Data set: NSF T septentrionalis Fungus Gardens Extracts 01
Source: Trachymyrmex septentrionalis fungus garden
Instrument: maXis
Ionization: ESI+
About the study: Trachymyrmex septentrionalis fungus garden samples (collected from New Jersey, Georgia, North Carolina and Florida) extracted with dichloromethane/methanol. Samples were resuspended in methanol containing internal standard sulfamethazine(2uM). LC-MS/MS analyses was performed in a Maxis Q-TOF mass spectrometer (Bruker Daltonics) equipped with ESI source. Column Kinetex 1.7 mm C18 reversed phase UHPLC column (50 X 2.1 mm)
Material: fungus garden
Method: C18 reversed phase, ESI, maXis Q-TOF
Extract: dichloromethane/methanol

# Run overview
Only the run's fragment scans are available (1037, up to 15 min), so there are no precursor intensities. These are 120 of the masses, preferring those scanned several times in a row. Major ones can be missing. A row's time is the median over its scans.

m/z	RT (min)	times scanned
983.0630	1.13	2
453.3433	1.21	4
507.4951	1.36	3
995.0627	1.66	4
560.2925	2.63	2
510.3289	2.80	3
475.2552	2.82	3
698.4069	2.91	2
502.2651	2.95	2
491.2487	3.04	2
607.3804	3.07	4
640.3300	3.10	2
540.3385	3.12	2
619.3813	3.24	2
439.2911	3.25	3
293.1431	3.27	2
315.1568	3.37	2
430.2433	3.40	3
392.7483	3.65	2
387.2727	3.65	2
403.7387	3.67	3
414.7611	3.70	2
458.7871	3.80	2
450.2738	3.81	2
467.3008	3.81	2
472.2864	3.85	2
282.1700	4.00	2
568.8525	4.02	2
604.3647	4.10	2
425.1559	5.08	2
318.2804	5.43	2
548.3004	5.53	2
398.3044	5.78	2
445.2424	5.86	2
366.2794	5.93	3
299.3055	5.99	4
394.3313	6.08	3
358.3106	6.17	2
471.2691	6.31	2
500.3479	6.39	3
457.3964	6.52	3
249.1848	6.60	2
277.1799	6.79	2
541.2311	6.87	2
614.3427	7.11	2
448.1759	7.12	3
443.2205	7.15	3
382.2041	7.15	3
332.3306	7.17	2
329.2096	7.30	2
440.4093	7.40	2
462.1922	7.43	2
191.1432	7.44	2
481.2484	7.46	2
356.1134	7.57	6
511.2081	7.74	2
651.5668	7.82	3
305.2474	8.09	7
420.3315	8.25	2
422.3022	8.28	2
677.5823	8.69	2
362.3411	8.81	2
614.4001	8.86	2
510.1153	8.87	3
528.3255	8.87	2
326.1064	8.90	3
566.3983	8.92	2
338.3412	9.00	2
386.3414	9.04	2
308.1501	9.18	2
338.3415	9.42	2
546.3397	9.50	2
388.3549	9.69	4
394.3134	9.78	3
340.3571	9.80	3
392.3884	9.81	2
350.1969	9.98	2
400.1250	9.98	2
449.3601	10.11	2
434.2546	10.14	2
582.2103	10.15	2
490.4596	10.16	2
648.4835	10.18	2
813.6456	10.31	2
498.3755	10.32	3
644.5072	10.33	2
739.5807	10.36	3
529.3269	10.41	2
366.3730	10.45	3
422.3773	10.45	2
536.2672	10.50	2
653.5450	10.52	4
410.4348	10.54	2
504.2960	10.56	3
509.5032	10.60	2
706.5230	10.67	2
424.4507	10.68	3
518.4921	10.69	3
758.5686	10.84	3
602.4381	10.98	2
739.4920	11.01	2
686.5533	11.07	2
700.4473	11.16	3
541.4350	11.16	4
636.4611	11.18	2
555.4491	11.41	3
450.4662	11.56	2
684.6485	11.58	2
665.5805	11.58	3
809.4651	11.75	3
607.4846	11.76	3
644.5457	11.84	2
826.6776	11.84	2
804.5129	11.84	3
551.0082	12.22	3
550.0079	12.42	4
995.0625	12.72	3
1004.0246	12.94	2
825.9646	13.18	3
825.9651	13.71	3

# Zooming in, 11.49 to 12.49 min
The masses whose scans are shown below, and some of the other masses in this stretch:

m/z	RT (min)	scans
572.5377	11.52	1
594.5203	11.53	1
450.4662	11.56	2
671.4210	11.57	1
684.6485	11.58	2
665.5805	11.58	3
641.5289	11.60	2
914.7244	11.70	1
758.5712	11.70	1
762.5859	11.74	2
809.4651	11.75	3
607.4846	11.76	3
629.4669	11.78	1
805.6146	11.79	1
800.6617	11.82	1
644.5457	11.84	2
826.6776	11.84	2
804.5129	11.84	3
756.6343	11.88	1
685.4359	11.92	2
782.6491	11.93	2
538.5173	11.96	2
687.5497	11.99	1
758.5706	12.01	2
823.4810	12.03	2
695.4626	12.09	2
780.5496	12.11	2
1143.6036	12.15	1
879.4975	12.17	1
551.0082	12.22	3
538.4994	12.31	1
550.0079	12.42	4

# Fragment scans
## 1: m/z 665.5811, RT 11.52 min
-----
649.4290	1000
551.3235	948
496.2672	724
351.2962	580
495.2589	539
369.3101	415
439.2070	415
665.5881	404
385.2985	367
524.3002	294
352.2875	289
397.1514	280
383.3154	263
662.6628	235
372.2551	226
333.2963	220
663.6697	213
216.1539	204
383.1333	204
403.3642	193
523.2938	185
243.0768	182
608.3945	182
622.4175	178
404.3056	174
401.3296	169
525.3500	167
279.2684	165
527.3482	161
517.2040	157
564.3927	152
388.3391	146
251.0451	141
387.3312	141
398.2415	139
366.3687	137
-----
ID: Tentative composition C40H77N2O5+. This scan alone may not settle the call. Much of the strong signal is not assigned to this ion.

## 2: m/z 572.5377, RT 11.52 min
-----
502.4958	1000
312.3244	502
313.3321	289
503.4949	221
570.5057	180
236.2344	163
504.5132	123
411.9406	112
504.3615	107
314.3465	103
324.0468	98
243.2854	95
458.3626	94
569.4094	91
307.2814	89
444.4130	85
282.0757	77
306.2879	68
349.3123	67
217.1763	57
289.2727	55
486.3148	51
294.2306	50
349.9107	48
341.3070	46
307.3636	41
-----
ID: Candidate ion formulas, none certain: C38H70NO2+, score 0.08.

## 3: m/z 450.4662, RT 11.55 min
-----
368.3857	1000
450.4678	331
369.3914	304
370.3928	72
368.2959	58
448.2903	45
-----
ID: Tentative composition C30H60NO+. This scan alone may not settle the call.

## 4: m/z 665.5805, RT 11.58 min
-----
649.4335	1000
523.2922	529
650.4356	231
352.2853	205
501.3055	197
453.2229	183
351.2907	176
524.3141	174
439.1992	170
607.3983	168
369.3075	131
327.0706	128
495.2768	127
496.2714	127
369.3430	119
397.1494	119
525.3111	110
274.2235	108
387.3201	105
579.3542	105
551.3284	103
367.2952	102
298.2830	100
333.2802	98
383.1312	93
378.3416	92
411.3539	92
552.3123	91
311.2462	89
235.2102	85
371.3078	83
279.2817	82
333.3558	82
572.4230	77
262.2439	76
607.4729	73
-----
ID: Composition C40H77N2O5+; not identified further. This scan alone may not settle the call. Much of the strong signal is not assigned to this ion.

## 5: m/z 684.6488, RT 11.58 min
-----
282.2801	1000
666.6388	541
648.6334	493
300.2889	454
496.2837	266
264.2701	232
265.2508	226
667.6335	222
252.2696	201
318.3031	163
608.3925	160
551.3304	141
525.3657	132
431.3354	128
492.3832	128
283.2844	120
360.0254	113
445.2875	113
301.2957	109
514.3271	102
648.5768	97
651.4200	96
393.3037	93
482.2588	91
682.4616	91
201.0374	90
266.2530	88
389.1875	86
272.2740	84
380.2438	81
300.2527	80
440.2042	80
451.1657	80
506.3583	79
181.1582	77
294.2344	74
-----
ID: Likely the lipid Cer 42:0;O4 (C42H85NO5, [M+H]+).

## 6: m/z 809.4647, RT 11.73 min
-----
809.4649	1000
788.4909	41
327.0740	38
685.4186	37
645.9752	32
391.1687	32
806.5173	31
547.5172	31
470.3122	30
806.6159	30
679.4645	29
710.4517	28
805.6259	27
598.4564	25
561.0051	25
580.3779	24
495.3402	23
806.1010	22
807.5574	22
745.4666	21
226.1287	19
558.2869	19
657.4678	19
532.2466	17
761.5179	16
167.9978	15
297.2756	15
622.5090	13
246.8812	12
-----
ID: Tentative composition C41H70NaO14+. This scan alone may not settle the call.

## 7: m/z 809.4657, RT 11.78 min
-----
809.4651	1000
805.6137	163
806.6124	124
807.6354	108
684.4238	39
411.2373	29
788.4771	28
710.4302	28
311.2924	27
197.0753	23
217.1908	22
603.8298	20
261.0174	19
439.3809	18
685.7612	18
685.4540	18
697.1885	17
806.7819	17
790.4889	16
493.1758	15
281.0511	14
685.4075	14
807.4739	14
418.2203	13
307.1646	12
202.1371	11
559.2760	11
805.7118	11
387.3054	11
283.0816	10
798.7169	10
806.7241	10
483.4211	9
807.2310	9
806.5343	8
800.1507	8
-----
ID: Tentative composition C41H70NaO14+. This scan alone may not settle the call.

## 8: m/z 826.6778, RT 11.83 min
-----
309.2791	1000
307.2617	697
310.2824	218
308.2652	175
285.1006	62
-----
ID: Tentative composition C48H92NO9+. Another ion of the same compound would help confirm this.
Peak assignments: 307.2617 C20H35O2+; 309.2791 C20H37O2+

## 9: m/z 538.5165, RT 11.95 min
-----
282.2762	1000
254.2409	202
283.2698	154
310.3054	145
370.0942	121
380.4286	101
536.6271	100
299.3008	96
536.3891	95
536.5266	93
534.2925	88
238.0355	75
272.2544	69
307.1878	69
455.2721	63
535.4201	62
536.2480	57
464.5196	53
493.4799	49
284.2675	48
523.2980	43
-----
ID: Composition C34H68NO3+; not identified further. This scan alone may not settle the call. Much of the strong signal is not assigned to this ion.

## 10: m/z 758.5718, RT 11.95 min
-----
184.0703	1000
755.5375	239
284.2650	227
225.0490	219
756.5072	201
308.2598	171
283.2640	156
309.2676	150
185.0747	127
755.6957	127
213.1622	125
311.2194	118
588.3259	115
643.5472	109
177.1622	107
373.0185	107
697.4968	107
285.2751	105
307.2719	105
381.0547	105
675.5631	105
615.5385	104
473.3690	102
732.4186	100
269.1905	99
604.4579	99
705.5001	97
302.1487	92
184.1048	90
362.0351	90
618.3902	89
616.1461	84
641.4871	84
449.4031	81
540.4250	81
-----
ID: Tentative composition C42H81NO8P+. This scan alone may not settle the call.

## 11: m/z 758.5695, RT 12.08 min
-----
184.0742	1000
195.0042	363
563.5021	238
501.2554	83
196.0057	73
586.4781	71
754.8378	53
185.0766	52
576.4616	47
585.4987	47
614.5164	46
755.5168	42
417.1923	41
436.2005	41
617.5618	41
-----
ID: phosphatidylcholine; PC 34:2; C42H80NO8P; [M+H]+.
Peak assignments: 195.0042 C5H8O6P+; 563.5021 C36H67O4+; 576.4616 C35H62NO5+; 585.4987 C35H70O4P+; 614.5164 C39H68NO4+; 617.5618 C37H78O4P+

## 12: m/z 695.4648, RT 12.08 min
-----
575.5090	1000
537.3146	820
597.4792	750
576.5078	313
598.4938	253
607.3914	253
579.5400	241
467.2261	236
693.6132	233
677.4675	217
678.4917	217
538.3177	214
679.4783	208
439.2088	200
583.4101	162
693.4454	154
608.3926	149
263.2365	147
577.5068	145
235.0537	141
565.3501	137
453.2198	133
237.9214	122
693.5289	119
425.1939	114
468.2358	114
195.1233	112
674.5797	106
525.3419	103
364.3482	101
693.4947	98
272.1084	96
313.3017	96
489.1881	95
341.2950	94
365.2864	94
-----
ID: Composition C37H69NaO8P+; not identified further. This scan alone may not settle the call. Much of the strong signal is not assigned to this ion.

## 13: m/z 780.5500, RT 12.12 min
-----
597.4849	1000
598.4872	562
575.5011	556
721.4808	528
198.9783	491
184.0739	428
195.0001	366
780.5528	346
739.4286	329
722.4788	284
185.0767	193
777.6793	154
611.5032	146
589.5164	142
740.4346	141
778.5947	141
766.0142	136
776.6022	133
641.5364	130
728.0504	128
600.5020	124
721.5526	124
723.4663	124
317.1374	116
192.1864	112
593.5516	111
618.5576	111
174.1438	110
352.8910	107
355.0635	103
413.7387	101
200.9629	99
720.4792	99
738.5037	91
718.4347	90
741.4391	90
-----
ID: Likely the lipid PC 34:2 (C42H80NO8P, [M+Na]+).
Peak assignments: 198.9783 C7H4O5P+; 317.1374 C18H21O5+; 593.5516 C38H73O4+; 721.5526 C41H79NaO6P+ (loss of CHNO2); 738.5037 C39H74NNaO8P+ (loss of C3H6); 780.5528 precursor

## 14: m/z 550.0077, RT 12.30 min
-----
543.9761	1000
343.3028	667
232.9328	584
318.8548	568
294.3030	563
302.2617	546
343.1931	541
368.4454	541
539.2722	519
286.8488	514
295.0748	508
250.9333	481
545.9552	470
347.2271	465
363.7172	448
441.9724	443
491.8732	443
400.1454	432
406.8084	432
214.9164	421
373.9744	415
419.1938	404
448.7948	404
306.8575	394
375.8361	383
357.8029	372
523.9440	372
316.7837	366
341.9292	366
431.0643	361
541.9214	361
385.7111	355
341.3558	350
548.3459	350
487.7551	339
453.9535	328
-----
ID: Reads as inorganic or metal-containing ion.

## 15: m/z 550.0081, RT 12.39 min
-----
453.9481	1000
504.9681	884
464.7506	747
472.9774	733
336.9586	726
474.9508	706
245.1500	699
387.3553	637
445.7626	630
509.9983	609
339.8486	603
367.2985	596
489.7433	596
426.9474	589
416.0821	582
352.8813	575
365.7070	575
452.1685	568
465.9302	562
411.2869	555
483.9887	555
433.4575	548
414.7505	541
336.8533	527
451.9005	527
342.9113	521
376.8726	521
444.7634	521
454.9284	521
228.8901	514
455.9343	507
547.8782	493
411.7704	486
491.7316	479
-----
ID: Reads as inorganic or metal-containing ion.

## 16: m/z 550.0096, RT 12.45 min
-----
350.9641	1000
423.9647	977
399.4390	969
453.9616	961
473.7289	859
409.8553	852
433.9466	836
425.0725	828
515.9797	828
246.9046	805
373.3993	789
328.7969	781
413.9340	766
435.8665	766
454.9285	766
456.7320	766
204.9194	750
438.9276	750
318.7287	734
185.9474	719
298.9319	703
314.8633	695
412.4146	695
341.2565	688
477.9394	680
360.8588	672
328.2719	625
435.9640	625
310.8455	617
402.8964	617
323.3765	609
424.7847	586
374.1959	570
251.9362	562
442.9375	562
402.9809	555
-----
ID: Reads as inorganic or metal-containing ion.

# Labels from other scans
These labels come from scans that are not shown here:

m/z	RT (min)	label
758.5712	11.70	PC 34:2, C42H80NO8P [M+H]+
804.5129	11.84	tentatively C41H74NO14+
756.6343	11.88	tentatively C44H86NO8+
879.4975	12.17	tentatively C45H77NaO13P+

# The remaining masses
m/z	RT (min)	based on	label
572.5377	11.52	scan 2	not assigned
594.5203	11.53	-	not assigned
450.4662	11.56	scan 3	tentatively C30H60NO+
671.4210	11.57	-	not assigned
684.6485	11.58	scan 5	likely Cer 42:0;O4, C42H85NO5 [M+H]+
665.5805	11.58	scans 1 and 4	tentatively C40H77N2O5+ (the spectrum may be mixed)
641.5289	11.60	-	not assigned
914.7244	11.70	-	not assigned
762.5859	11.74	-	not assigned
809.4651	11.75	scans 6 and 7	tentatively C41H70NaO14+
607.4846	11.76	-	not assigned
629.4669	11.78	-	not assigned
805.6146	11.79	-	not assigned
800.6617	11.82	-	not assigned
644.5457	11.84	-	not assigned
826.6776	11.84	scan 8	tentatively C48H92NO9+
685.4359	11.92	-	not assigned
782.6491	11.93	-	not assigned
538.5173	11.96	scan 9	probably C34H68NO3+ (the spectrum may be mixed)
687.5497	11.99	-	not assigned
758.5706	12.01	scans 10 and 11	PC 34:2, C42H80NO8P [M+H]+
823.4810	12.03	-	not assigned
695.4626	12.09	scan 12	probably C37H69NaO8P+ (the spectrum may be mixed)
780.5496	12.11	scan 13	likely PC 34:2, C42H80NO8P [M+Na]+
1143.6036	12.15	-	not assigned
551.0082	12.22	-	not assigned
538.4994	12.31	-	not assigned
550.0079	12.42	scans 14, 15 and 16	probably an inorganic or metal-containing ion